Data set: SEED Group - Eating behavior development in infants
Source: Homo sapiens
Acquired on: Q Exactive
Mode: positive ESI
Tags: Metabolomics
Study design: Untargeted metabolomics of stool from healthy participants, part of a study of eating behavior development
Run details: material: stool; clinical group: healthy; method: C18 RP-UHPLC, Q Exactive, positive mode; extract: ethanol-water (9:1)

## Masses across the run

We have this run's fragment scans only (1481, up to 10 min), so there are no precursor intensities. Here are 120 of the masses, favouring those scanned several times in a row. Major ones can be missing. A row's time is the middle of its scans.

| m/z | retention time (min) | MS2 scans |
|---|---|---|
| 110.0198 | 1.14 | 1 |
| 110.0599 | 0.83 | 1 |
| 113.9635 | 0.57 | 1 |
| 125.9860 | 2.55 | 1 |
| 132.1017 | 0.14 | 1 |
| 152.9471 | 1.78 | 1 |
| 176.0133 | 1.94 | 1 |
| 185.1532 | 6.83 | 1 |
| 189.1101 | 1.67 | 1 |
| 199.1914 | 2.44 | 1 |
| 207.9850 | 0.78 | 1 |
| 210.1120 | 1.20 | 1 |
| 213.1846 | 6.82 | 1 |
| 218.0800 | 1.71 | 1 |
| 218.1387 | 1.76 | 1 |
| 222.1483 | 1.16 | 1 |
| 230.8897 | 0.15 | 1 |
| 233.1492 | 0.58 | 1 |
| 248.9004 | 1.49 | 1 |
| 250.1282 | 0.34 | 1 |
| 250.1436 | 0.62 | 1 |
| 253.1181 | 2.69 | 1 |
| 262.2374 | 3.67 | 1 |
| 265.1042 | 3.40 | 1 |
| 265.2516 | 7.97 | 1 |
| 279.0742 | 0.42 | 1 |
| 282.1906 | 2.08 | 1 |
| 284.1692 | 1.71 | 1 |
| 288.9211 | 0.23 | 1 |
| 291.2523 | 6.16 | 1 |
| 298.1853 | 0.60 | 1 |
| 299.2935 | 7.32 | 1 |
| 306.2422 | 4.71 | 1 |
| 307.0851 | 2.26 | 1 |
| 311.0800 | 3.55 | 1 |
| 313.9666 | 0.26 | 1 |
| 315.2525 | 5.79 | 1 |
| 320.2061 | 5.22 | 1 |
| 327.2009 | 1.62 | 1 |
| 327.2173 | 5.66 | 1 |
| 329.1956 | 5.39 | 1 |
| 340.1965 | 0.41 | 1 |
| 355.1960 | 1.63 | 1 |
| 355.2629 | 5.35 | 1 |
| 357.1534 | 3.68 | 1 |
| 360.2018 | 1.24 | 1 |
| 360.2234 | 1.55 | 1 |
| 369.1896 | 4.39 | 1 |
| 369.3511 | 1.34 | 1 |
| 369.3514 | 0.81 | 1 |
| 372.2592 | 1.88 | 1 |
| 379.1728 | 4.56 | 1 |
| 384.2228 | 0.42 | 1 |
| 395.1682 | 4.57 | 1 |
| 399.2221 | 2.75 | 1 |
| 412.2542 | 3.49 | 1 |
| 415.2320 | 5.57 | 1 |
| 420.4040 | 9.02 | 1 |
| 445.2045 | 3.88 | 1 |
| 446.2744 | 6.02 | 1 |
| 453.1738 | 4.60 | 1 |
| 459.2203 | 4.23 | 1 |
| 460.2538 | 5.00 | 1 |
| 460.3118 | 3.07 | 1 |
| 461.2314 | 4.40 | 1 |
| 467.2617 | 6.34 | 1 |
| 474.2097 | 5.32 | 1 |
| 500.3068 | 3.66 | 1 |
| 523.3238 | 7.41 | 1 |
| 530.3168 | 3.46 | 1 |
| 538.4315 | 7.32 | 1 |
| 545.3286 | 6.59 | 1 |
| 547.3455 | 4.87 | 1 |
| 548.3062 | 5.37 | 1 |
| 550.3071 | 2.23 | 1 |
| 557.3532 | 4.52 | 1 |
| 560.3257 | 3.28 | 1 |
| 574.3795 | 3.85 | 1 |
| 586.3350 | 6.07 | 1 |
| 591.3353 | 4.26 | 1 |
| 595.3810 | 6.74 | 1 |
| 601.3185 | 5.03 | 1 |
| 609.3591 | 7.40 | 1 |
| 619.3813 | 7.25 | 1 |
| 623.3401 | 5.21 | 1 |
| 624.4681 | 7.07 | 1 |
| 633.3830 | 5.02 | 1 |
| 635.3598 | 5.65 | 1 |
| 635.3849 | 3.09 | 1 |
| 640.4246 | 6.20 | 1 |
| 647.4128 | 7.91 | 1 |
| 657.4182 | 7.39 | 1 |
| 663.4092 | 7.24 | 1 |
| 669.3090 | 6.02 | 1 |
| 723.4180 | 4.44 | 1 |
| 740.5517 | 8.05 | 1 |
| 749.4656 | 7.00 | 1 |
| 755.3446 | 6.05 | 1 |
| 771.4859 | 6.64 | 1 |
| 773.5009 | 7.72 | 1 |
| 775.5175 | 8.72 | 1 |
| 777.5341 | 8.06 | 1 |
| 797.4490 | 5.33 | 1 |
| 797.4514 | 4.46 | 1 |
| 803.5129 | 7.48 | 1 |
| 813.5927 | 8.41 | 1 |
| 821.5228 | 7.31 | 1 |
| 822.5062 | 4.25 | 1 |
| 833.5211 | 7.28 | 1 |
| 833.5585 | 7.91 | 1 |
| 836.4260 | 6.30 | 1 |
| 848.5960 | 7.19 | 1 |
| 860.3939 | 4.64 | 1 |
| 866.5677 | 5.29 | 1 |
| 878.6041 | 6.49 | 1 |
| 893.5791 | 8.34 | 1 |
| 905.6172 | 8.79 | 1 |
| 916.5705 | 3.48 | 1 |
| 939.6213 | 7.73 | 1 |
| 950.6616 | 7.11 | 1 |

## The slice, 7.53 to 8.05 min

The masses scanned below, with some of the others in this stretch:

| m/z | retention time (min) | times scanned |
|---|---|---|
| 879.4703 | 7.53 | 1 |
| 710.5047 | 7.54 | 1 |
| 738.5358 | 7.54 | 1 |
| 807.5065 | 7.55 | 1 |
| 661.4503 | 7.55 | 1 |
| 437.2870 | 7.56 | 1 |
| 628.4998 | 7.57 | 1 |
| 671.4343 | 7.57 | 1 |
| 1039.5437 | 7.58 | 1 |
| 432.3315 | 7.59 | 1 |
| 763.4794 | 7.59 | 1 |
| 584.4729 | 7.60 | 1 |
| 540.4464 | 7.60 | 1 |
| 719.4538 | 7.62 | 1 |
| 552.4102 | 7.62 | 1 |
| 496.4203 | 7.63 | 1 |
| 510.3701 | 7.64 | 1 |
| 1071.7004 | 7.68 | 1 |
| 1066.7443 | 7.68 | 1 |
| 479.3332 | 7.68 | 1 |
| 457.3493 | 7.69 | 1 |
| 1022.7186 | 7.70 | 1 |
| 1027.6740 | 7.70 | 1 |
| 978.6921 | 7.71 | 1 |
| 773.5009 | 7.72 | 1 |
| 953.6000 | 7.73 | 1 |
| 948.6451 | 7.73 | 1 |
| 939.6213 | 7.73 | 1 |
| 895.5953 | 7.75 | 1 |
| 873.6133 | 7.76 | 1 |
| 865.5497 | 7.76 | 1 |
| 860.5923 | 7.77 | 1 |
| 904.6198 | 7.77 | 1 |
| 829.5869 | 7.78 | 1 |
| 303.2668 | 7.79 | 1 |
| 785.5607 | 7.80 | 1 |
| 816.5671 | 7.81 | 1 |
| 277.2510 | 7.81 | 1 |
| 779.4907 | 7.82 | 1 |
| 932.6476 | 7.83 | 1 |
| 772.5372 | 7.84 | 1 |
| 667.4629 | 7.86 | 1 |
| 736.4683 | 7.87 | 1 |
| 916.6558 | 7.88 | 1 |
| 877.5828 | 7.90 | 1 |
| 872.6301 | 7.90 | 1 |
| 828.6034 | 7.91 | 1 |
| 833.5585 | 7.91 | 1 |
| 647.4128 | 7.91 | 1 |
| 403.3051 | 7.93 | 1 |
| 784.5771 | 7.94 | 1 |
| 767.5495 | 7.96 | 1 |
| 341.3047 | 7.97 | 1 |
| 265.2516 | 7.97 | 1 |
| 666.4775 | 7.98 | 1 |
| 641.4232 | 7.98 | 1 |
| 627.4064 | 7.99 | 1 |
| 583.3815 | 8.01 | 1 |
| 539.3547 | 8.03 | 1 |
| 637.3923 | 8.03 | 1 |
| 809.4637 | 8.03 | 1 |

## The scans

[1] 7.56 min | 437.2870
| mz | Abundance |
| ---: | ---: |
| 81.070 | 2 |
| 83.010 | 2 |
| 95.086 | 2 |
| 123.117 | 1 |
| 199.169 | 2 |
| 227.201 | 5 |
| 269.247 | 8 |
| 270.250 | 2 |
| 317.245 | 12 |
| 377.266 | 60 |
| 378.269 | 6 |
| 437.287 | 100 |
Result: Ion C23H42NaO6+, likely [M+Na]+ of C23H42O6; structure open. (p = 0.99). Class: Fatty Acyls.
Annotated peaks:
227.201: C14H27O2+
269.247: C17H33O2+
317.245: C19H34NaO2+
377.266: C21H38NaO4+
437.287: C23H42NaO6+ (precursor)
Chance of each structure for C23H42O6 [M+Na]+:
methyl 9,10-diacetyloxyoctadecanoate, CCCCCCCCC(OC(C)=O)C(CCCCCCCC(=O)OC)OC(C)=O, p=0.26
methyl 9,13-diacetyloxyoctadecanoate, CCCCCC(CCCC(CCCCCCCC(=O)OC)OC(C)=O)OC(C)=O, p=0.04
something else, p=0.70

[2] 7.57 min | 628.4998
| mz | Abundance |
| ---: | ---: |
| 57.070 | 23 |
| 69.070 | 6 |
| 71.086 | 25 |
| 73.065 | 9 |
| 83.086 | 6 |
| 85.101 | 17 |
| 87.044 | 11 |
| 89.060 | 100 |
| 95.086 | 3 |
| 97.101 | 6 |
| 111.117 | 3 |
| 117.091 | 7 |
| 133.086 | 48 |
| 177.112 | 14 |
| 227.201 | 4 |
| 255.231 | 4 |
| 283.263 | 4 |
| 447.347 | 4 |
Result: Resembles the [M+NH4]+ spectrum of Polidocanol (CCCCCCCCCCCCOCCOCCOCCOCCOCCOCCOCCOCCOCCO, m/z 600.4681); the precursor differs by +C2H4. Formula C32H66O10, [M+NH4]+. Reads as C2H4 more (chain two carbons longer, or two methyls). The formula is firmer than the structure.
Annotated peaks:
57.070: C4H9+
69.070: C5H9+
71.086: C5H11+
73.065: C4H9O+
83.086: C6H11+
85.101: C6H13+
87.044: C4H7O2+
89.060: C4H9O2+
97.101: C7H13+
111.117: C8H15+
117.091: C6H13O2+
177.112: C8H17O4+

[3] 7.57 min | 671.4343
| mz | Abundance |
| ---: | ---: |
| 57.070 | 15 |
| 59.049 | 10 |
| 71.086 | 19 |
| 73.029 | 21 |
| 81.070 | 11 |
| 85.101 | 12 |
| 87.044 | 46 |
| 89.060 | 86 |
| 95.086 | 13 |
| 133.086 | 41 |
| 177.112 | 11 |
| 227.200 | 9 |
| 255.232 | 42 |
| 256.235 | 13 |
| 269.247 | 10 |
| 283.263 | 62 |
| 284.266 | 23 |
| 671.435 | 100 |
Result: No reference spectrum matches. Tentative formulas, best first: C36H63O11+, score 0.39. By mass alone: 95.086 C7H11+, 89.060 C4H9O2+, 87.044 C4H7O2+, 85.101 C6H13+, 81.070 C6H9+, 73.029 C3H5O2+, 71.086 C5H11+, 59.049 C3H7O+, 57.070 C4H9+.

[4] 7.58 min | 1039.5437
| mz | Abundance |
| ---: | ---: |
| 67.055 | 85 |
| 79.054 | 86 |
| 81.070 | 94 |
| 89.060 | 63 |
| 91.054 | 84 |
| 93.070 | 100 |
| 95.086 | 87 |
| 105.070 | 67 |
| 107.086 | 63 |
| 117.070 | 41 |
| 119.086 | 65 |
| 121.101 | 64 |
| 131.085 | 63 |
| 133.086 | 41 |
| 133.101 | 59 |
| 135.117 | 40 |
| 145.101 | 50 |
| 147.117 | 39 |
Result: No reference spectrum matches. No confident formula. By mass alone: 147.117 C11H15+, 145.101 C11H13+, 135.117 C10H15+, 131.085 C10H11+, 121.101 C9H13+, 119.086 C9H11+, 117.070 C9H9+, 107.086 C8H11+, 105.070 C8H9+, 95.086 C7H11+, 93.070 C7H9+, 91.054 C7H7+, 89.060 C4H9O2+, 81.070 C6H9+, 79.054 C6H7+, 67.055 C5H7+.

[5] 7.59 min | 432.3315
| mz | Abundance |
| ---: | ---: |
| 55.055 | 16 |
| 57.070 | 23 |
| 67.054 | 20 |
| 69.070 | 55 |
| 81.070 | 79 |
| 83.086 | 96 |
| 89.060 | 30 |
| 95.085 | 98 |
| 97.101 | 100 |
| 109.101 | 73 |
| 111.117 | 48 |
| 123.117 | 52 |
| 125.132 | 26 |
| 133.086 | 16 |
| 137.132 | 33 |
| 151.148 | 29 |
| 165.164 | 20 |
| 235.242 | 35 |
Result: Appears at about the same time as scan 1, and together they fit one molecule, C23H42O6, as [M+Na]+ there and [M+NH4]+ here. So this ion is probably C23H46NO6+.
Annotated peaks:
55.055: C4H7+
57.070: C4H9+
67.054: C5H7+
69.070: C5H9+
81.070: C6H9+
83.086: C6H11+
95.085: C7H11+
97.101: C7H13+
109.101: C8H13+
111.117: C8H15+
123.117: C9H15+
125.132: C9H17+
137.132: C10H17+
151.148: C11H19+
165.164: C12H21+
235.242: C17H31+

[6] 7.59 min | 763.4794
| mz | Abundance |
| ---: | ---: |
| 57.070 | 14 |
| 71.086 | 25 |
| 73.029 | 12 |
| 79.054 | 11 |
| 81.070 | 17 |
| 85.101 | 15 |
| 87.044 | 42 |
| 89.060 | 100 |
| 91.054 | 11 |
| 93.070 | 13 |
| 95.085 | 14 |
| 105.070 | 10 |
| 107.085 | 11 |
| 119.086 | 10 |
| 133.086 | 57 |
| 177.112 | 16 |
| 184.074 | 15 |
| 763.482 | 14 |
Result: Tentative composition C37H72NaO14+. Another ion of the same compound would help confirm this. (p = 0.61).
Annotated peaks:
57.070: C4H9+
71.086: C5H11+
73.029: C3H5O2+
79.054: C6H7+
81.070: C6H9+
85.101: C6H13+
87.044: C4H7O2+
89.060: C4H9O2+
91.054: C7H7+
93.070: C7H9+
95.085: C7H11+
105.070: C8H9+
107.085: C8H11+
119.086: C9H11+
177.112: C8H17O4+
763.482: C37H72NaO14+ (precursor)

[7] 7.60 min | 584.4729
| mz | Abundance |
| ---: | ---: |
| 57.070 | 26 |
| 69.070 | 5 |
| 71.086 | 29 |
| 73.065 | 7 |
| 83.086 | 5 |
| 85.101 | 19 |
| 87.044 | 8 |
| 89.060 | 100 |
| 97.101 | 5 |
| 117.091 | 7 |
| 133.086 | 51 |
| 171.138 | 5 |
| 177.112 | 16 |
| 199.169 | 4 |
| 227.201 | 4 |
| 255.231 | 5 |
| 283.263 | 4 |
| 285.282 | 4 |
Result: [M+NH4]+ of C30H62O9; a weak lead is CCCCCCCCCCCCCCOCCOCCOCCOCCOCCOCCOCCOCCO or something close to it. (p = 0.59). Class: Organooxygen compounds.
Annotated peaks:
57.070: C4H9+
69.070: C5H9+
71.086: C5H11+
73.065: C4H9O+
83.086: C6H11+
85.101: C6H13+
87.044: C4H7O2+
89.060: C4H9O2+
97.101: C7H13+
117.091: C6H13O2+
171.138: C10H19O2+
177.112: C8H17O4+
255.231: C16H31O2+

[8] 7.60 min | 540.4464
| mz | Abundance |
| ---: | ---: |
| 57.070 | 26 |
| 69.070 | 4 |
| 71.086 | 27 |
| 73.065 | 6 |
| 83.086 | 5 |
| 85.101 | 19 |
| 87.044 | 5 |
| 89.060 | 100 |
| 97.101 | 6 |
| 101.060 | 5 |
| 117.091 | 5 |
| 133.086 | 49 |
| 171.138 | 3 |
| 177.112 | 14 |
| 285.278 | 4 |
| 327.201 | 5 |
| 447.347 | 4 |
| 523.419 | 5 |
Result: Ion C28H62NO8+, likely [M+NH4]+ of C28H58O8; structure open. (p = 0.98). Class: Organooxygen compounds.
Annotated peaks:
57.070: C4H9+
71.086: C5H11+
73.065: C4H9O+
83.086: C6H11+
85.101: C6H13+
87.044: C4H7O2+
97.101: C7H13+
101.060: C5H9O2+
117.091: C6H13O2+
327.201: C14H31O8+
523.419: C28H59O8+
Chance of each structure for C28H58O8 [M+NH4]+:
CCCCCCCCCCCCCCOCCOCCOCCOCCOCCOCCOCCO, p=0.48
something else, p=0.52

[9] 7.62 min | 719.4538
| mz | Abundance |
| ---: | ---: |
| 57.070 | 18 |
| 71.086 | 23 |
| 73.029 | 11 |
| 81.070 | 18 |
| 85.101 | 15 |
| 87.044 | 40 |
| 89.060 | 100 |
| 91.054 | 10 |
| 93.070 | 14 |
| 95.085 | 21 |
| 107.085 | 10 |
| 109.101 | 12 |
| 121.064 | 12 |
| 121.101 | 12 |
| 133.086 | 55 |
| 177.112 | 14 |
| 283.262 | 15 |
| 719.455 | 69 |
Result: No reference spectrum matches. No confident formula. By mass alone: 121.101 C9H13+, 109.101 C8H13+, 107.085 C8H11+, 95.085 C7H11+, 93.070 C7H9+, 91.054 C7H7+, 89.060 C4H9O2+, 87.044 C4H7O2+, 85.101 C6H13+, 81.070 C6H9+, 73.029 C3H5O2+, 71.086 C5H11+, 57.070 C4H9+.

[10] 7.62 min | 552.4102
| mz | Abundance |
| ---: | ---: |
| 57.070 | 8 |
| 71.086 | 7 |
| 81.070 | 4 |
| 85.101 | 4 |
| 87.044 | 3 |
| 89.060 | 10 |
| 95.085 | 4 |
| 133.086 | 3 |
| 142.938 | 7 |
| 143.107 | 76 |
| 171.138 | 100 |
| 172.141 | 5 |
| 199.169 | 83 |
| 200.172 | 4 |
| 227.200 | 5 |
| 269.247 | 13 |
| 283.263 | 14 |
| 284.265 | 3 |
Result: [M+NH4]+ of C28H54O9; a weak lead is CCCCCCCC(=O)OCCOCCOCCOCCOCCOCCOC(=O)CCCCCCC or something close to it. (p = 0.51).
Annotated peaks:
57.070: C4H9+
71.086: C5H11+
89.060: C4H9O2+
143.107: C8H15O2+
171.138: C10H19O2+
199.169: C12H23O2+
227.200: C14H27O2+
269.247: C17H33O2+
283.263: C18H35O2+
Chance of each structure for C28H54O9 [M+NH4]+:
CCCCCCCC(=O)OCCOCCOCCOCCOCCOCCOC(=O)CCCCCCC, p=0.42
CCCCCCCCCC(=O)OCCOCCOCCOCCOCCOCCOC(=O)CCCCC, p=0.30
CCCCCCCC(=O)OCCOCCOCCOCCOCCOCCOC(=O)C(CC)CCCC, p=0.05
something else, p=0.23

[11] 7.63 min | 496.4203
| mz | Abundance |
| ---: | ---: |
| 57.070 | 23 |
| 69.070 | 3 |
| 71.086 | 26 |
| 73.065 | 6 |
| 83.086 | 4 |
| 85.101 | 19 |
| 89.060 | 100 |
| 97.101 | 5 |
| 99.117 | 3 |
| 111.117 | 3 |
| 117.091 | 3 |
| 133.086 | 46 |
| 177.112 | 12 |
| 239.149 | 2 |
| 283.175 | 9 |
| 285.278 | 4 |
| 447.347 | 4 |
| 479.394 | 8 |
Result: [M+NH4]+ of C26H54O7; a weak lead is 3,6,9,12,15,18-Hexaoxadotriacontan-1-ol, CCCCCCCCCCCCCCOCCOCCOCCOCCOCCOCCO or something close to it. (p = 0.58). Class: Organooxygen compounds.
Annotated peaks:
57.070: C4H9+
71.086: C5H11+
73.065: C4H9O+
83.086: C6H11+
85.101: C6H13+
97.101: C7H13+
283.175: C12H27O7+
479.394: C26H55O7+

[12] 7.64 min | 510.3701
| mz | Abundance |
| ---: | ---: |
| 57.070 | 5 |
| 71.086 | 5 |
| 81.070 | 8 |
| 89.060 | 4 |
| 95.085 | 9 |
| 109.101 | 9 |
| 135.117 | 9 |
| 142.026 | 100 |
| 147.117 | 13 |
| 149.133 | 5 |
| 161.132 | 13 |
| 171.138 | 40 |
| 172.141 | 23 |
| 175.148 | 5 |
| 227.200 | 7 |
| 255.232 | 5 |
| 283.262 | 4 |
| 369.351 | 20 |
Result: C29H52NO4P, [M+H]+: CC(C)CCCC(C)C1CCC2C3CC=C4CC(OP(=O)(O)OCCN)CCC4(C)C3CCC12C or an isomer (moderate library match).
Annotated peaks:
71.086: C5H11+
81.070: C6H9+
95.085: C7H11+
109.101: C8H13+
135.117: C10H15+
142.026: C2H9NO4P+
147.117: C11H15+
149.133: C11H17+
161.132: C12H17+
175.148: C13H19+
369.351: C27H45+

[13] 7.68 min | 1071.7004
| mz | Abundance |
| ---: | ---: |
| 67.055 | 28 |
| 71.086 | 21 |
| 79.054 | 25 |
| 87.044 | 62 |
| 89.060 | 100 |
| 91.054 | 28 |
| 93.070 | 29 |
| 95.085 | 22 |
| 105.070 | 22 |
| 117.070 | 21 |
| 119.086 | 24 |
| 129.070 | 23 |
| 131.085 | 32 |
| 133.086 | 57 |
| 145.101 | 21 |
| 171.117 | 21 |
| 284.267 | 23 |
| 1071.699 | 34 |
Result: Ion C52H104NaO20+, likely [M+Na]+ of C52H104O20; structure open. Another ion of the same compound would help confirm this. (p = 0.77).
Annotated peaks:
67.055: C5H7+
71.086: C5H11+
79.054: C6H7+
87.044: C4H7O2+
89.060: C4H9O2+
91.054: C7H7+
93.070: C7H9+
95.085: C7H11+
105.070: C8H9+
117.070: C9H9+
119.086: C9H11+
129.070: C10H9+
131.085: C10H11+
145.101: C11H13+
171.117: C13H15+
1071.699: C52H104NaO20+ (precursor)

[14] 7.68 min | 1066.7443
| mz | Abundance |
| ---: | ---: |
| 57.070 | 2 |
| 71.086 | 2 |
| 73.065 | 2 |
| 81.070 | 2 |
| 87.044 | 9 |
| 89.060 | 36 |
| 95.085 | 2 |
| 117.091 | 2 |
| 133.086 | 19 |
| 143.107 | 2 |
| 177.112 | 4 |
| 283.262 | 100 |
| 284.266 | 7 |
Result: Comes out with scan 13, and the two masses fit one molecule, C52H104O20, as [M+Na]+ there and [M+NH4]+ here. The ion is then C52H108NO20+.
Annotated peaks:
87.044: C4H7O2+
89.060: C4H9O2+
177.112: C8H17O4+
283.262: C18H35O2+
Chance of each structure for C52H104O20 [M+NH4]+:
CCCCCCCCCCCCCCCC(=O)OCCOCCOCCOCCOCCOCCOCCOCCOCCOCCOCCOCCOCCOCCOCCOCCOCCOCCO (in silico), p=0.20
something else, p=0.80

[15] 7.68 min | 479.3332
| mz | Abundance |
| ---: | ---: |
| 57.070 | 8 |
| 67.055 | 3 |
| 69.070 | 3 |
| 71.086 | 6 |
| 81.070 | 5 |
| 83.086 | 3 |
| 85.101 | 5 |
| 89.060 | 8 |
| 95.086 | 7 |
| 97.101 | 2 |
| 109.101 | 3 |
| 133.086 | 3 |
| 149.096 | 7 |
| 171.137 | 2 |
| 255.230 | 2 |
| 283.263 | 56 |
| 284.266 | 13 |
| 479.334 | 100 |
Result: Composition C26H48NaO6+; not identified further. A better scan would help confirm this. (p = 0.90).
Annotated peaks:
57.070: C4H9+
67.055: C5H7+
69.070: C5H9+
71.086: C5H11+
81.070: C6H9+
83.086: C6H11+
85.101: C6H13+
95.086: C7H11+
109.101: C8H13+
149.096: C10H13O+
283.263: C18H35O2+
479.334: C26H48NaO6+ (precursor)

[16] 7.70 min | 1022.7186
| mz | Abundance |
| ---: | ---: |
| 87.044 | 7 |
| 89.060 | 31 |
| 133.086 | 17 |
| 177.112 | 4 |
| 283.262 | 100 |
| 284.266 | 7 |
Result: Ion C50H104NO19+, likely [M+NH4]+ of C50H100O19; structure open. (p = 0.90).
Annotated peaks:
87.044: C4H7O2+
89.060: C4H9O2+
283.262: C18H35O2+
Chance of each structure for C50H100O19 [M+NH4]+:
CCCCCCCCCCCCCCCC(=O)OCCOCCOCCOCCOCCOCCOCCOCCOCCOCCOCCOCCOCCOCCOCCOCCOCCO (in silico), p=0.18
something else, p=0.82

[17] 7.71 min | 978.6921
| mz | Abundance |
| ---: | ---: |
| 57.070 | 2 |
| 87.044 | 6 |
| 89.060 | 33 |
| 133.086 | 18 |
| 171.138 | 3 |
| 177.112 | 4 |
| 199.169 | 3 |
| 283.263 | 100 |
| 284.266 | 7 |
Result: Ion C48H100NO18+, likely [M+NH4]+ of C48H96O18; structure open. (p = 0.92).
Annotated peaks:
87.044: C4H7O2+
89.060: C4H9O2+
283.263: C18H35O2+
Chance of each structure for C48H96O18 [M+NH4]+:
CCCCCCCCCCCCCCCC(=O)OCCOCCOCCOCCOCCOCCOCCOCCOCCOCCOCCOCCOCCOCCOCCOCCO (in silico), p=0.22
something else, p=0.78

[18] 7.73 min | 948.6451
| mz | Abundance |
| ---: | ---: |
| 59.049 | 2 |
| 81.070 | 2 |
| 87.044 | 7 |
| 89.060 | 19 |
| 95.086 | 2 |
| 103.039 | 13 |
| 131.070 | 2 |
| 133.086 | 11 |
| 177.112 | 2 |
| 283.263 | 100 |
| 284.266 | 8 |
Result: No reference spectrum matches. No confident formula. By mass alone: 103.039 C4H7O3+, 89.060 C4H9O2+, 87.044 C4H7O2+.

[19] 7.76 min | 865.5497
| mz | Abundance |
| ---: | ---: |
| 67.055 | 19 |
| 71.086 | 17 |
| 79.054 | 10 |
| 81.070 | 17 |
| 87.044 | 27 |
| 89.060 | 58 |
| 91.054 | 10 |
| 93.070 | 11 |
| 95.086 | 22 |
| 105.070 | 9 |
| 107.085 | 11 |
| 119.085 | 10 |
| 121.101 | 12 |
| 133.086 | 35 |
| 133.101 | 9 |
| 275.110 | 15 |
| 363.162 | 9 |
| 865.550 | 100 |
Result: Ion C42H82NaO16+, likely [M+Na]+ of C42H82O16; structure open. (p = 0.90). Class: Carboxylic acids and derivatives. Another ion of the same compound would help confirm this.
Annotated peaks:
67.055: C5H7+
71.086: C5H11+
79.054: C6H7+
81.070: C6H9+
87.044: C4H7O2+
89.060: C4H9O2+
91.054: C7H7+
93.070: C7H9+
95.086: C7H11+
105.070: C8H9+
107.085: C8H11+
119.085: C9H11+
121.101: C9H13+
275.110: C10H20NaO7+
363.162: C14H28NaO9+
865.550: C42H82NaO16+ (precursor)

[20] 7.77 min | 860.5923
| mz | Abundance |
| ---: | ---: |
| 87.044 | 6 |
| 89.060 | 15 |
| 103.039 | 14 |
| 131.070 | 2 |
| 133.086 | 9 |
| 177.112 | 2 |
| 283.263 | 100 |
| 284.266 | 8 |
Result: Appears at about the same time as scan 19, and the two masses fit one molecule, C42H82O16, as [M+Na]+ there and [M+NH4]+ here. So this ion is probably C42H86NO16+.
Annotated peaks:
87.044: C4H7O2+
89.060: C4H9O2+
103.039: C4H7O3+
283.263: C18H35O2+

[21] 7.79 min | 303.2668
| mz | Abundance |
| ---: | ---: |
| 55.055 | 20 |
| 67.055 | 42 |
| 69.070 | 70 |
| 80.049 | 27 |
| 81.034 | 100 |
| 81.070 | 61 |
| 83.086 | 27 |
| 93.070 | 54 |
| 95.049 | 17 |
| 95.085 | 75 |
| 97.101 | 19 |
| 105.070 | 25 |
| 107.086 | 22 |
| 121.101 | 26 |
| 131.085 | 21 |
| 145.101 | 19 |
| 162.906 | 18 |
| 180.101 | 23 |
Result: Tentative composition C21H35O+. Another ion of the same compound would help confirm this. (p = 0.53).
Annotated peaks:
55.055: C4H7+
67.055: C5H7+
69.070: C5H9+
81.034: C5H5O+
81.070: C6H9+
83.086: C6H11+
93.070: C7H9+
95.049: C6H7O+
95.085: C7H11+
97.101: C7H13+
105.070: C8H9+
107.086: C8H11+
121.101: C9H13+
131.085: C10H11+
145.101: C11H13+

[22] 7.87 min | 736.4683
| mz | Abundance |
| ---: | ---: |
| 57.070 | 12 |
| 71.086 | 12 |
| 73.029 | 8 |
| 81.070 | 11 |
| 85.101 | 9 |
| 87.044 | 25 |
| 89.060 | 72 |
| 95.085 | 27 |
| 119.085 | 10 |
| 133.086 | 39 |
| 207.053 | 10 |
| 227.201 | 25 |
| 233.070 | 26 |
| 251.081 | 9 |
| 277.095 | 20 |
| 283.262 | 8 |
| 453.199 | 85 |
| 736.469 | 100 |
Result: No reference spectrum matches. No confident formula. By mass alone: 119.085 C9H11+, 95.085 C7H11+, 89.060 C4H9O2+, 87.044 C4H7O2+, 85.101 C6H13+, 81.070 C6H9+, 73.029 C3H5O2+, 71.086 C5H11+, 57.070 C4H9+.

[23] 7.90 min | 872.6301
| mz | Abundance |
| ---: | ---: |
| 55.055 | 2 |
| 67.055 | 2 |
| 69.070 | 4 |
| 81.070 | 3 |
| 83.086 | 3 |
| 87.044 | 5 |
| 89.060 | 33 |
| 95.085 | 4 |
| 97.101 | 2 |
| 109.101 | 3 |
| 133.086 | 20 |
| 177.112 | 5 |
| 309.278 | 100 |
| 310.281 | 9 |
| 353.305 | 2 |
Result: Ion C44H90NO15+, likely [M+NH4]+ of C44H86O15; structure open. (p = 0.92).
Annotated peaks:
87.044: C4H7O2+
89.060: C4H9O2+
177.112: C8H17O4+
309.278: C20H37O2+
Chance of each structure for C44H86O15 [M+NH4]+:
CCCCCCCCC=CCCCCCCCC(=O)OCCOCCOCCOCCOCCOCCOCCOCCOCCOCCOCCOCCOCCO (in silico), p=0.20
something else, p=0.80

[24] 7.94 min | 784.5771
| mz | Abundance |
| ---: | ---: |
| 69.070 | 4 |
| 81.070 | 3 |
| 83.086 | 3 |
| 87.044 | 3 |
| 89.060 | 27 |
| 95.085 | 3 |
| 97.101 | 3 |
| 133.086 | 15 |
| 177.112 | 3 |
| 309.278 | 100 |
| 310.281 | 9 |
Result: Ion C40H82NO13+, likely [M+NH4]+ of C40H78O13; structure open. (p = 0.98).
Annotated peaks:
89.060: C4H9O2+
309.278: C20H37O2+
Chance of each structure for C40H78O13 [M+NH4]+:
CCCCCCCCC=CCCCCCCCC(=O)OCCOCCOCCOCCOCCOCCOCCOCCOCCOCCOCCO (in silico), p=0.20
something else, p=0.80

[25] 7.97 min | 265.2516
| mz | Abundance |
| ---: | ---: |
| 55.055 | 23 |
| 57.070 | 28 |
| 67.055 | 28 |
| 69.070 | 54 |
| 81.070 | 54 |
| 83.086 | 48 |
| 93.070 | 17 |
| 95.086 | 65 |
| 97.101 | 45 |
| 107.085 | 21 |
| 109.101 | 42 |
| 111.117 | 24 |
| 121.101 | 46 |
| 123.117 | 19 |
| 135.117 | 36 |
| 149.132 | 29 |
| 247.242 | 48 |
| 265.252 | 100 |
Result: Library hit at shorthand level: FA 18:1 | C18H34O2 | [M+H-H2O]+. Belongs to fatty acid.
Annotated peaks:
55.055: C4H7+
57.070: C4H9+
67.055: C5H7+
69.070: C5H9+
81.070: C6H9+
83.086: C6H11+
93.070: C7H9+
95.086: C7H11+
97.101: C7H13+
107.085: C8H11+
109.101: C8H13+
111.117: C8H15+
121.101: C9H13+
123.117: C9H15+
135.117: C10H15+
149.132: C11H17+
247.242: C18H31+
265.252: C18H33O+ (precursor)

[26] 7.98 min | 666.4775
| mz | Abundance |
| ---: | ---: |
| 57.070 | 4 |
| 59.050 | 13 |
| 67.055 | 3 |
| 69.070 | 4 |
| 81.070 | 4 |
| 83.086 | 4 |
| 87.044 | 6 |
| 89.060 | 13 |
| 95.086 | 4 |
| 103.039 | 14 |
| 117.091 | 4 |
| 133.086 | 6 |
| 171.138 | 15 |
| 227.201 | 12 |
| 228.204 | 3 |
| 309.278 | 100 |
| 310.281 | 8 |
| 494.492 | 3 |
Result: Ion C34H68NO11+, likely [M+NH4]+ of C34H64O11; structure open. (p = 0.98).
Annotated peaks:
57.070: C4H9+
59.050: C3H7O+
87.044: C4H7O2+
89.060: C4H9O2+
103.039: C4H7O3+
171.138: C10H19O2+
227.201: C14H27O2+
309.278: C20H37O2+
Chance of each structure for C34H64O11 [M+NH4]+:
CCCCCCCCC=CCCCCCCCC(=O)OCCOCCOCCOCCOCCOCCOCCOCC(=O)O (in silico), p=0.10
CCCCCCCCC=CCCCCCCCC(=O)OCCOCCOCC(OCCO)C1OCC(OCCO)C1OCCO, p=0.05
CCCCCCCCC=CCCCCCCCC(=O)OCCOCC(OCCO)C1OCC(OCCOCCO)C1OCCO, p=0.05
something else, p=0.80

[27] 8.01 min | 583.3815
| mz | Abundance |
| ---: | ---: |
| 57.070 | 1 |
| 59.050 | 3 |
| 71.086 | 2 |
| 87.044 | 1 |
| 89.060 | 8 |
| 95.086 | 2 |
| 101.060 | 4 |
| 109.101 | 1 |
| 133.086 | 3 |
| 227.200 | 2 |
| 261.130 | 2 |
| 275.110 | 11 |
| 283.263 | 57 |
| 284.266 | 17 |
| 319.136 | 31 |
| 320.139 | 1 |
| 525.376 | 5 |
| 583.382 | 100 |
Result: Ion C30H56NaO9+, likely [M+Na]+ of C30H56O9; structure open. (p = 0.97).
Annotated peaks:
59.050: C3H7O+
89.060: C4H9O2+
101.060: C5H9O2+
261.130: C10H22NaO6+
275.110: C10H20NaO7+
283.263: C18H35O2+
319.136: C12H24NaO8+
583.382: C30H56NaO9+ (precursor)
Chance of each structure for C30H56O9 [M+Na]+:
CCCCCCCCC=CCCCCCCCC(=O)OCCOCCOCCOCCOCCOCC(=O)O (in silico), p=0.21
something else, p=0.79

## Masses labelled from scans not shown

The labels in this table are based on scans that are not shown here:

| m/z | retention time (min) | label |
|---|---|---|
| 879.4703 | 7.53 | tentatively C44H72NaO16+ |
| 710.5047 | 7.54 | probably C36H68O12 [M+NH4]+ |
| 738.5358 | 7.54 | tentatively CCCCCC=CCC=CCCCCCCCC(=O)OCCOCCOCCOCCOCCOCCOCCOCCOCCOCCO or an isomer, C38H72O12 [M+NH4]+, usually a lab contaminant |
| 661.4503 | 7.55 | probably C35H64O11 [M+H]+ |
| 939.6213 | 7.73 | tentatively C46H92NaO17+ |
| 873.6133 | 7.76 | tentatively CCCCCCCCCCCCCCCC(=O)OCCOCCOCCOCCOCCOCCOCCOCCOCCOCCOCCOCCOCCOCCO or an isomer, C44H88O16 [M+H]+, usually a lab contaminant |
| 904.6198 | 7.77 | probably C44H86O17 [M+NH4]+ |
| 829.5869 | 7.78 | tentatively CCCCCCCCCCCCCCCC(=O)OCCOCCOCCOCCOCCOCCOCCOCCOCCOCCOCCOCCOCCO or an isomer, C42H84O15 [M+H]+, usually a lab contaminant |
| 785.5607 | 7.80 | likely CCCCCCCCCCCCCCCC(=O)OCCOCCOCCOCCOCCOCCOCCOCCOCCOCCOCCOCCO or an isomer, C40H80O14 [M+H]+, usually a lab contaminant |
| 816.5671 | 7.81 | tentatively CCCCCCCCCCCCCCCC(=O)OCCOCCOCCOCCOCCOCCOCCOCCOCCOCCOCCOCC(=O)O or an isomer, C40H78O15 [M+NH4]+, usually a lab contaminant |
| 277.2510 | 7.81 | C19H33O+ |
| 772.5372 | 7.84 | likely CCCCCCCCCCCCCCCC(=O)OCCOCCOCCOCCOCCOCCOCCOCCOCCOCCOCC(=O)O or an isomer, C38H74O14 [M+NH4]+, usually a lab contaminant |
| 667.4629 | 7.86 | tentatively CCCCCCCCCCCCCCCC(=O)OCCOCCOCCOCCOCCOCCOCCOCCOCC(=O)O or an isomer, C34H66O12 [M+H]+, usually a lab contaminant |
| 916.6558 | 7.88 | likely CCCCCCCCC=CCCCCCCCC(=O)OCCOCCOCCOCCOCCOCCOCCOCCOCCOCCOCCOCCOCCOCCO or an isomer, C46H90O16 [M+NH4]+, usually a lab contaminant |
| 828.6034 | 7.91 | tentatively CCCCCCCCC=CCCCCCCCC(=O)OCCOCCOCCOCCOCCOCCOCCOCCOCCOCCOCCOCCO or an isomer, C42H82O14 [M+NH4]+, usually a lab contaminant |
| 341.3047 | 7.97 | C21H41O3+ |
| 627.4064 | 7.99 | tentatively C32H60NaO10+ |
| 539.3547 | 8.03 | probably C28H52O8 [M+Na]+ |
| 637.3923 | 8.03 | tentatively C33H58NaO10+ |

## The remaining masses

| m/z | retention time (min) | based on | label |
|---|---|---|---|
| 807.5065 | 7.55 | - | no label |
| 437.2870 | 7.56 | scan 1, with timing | probably [M+Na]+ of the molecule that gives 432.3315 (C23H42O6) |
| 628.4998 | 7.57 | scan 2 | probably C32H66O10 [M+NH4]+, in a PEG-type series, so probably a contaminant |
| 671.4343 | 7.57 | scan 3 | no label |
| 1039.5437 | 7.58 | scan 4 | no label |
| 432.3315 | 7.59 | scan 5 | probably C23H42O6 [M+NH4]+ |
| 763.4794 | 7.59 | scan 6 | tentatively C37H72NaO14+ |
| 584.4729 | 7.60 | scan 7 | tentatively CCCCCCCCCCCCCCOCCOCCOCCOCCOCCOCCOCCOCCO or an isomer, C30H62O9 [M+NH4]+, usually a lab contaminant |
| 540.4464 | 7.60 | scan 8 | probably C28H58O8 [M+NH4]+, in a PEG-type series, so probably a contaminant |
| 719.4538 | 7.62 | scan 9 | no label |
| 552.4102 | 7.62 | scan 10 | tentatively CCCCCCCC(=O)OCCOCCOCCOCCOCCOCCOC(=O)CCCCCCC or an isomer, C28H54O9 [M+NH4]+, usually a lab contaminant |
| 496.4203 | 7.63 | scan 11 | tentatively 3,6,9,12,15,18-Hexaoxadotriacontan-1-ol or an isomer, C26H54O7 [M+NH4]+, usually a lab contaminant |
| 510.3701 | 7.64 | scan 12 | tentatively CC(C)CCCC(C)C1CCC2C3CC=C4CC(OP(=O)(O)OCCN)CCC4(C)C3CCC12C or an isomer, C29H52NO4P [M+H]+ |
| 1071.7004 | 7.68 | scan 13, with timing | probably [M+Na]+ of the molecule that gives 1066.7443 (C52H104O20) |
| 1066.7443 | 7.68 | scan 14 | probably C52H104O20 [M+NH4]+ |
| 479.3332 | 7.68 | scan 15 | probably C26H48NaO6+ |
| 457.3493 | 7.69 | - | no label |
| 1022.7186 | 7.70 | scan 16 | probably C50H100O19 [M+NH4]+ |
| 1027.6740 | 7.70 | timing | probably [M+Na]+ of the molecule that gives 1022.7186 (C50H100O19) |
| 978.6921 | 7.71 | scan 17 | probably C48H96O18 [M+NH4]+ |
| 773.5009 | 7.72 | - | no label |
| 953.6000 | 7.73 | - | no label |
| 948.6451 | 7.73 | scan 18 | no label |
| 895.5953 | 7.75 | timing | probably [M+Na]+ of the molecule that gives 873.6133 (C44H88O16), usually a lab contaminant |
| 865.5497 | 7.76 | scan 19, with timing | probably [M+Na]+ of the molecule that gives 860.5923 (C42H82O16) |
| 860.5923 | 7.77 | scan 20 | probably C42H82O16 [M+NH4]+ |
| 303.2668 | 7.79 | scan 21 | tentatively C21H35O+ |
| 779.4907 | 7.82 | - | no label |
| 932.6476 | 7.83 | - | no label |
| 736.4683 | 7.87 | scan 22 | no label |
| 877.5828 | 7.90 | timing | probably [M+Na]+ of the molecule that gives 872.6301 (C44H86O15) |
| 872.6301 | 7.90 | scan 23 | probably C44H86O15 [M+NH4]+ |
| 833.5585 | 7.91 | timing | probably [M+Na]+ of the molecule that gives 828.6034 (C42H82O14), usually a lab contaminant |
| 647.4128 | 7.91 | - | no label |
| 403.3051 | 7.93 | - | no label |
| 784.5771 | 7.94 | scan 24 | probably C40H78O13 [M+NH4]+ |
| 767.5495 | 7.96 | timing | probably [M+H]+ of the molecule that gives 784.5771 (C40H78O13) |
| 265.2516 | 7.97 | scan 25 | putatively FA 18:1, C18H34O2 [M+H-H2O]+ |
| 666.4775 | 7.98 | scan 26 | probably C34H64O11 [M+NH4]+ |
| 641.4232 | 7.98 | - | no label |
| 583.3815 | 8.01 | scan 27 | probably C30H56O9 [M+Na]+ |
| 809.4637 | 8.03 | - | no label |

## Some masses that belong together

- At 7.59 min, 2 masses probably come from one molecule, C23H42O6: 432.3315 [M+NH4]+ and 437.2870 [M+Na]+.
- At 7.68 min, 2 masses probably come from one molecule, C52H104O20: 1066.7443 [M+NH4]+ and 1071.7004 [M+Na]+.
- At 7.70 min, 2 masses probably come from one molecule, C50H100O19: 1022.7186 [M+NH4]+ and 1027.6740 [M+Na]+.
- At 7.76 min, 2 masses probably come from one molecule, tentatively CCCCCCCCCCCCCCCC(=O)OCCOCCOCCOCCOCCOCCOCCOCCOCCOCCOCCOCCOCCOCCO or an isomer (C44H88O16), usually a lab contaminant: 873.6133 [M+H]+ and 895.5953 [M+Na]+.
- At 7.77 min, 2 masses probably come from one molecule, C42H82O16: 860.5923 [M+NH4]+ and 865.5497 [M+Na]+.
- At 7.90 min, 2 masses probably come from one molecule, C44H86O15: 872.6301 [M+NH4]+ and 877.5828 [M+Na]+.
- At 7.91 min, 2 masses probably come from one molecule, tentatively CCCCCCCCC=CCCCCCCCC(=O)OCCOCCOCCOCCOCCOCCOCCOCCOCCOCCOCCOCCO or an isomer (C42H82O14), usually a lab contaminant: 828.6034 [M+NH4]+ and 833.5585 [M+Na]+.
- At 7.94 min, 2 masses probably come from one molecule, C40H78O13: 784.5771 [M+NH4]+ and 767.5495 [M+H]+.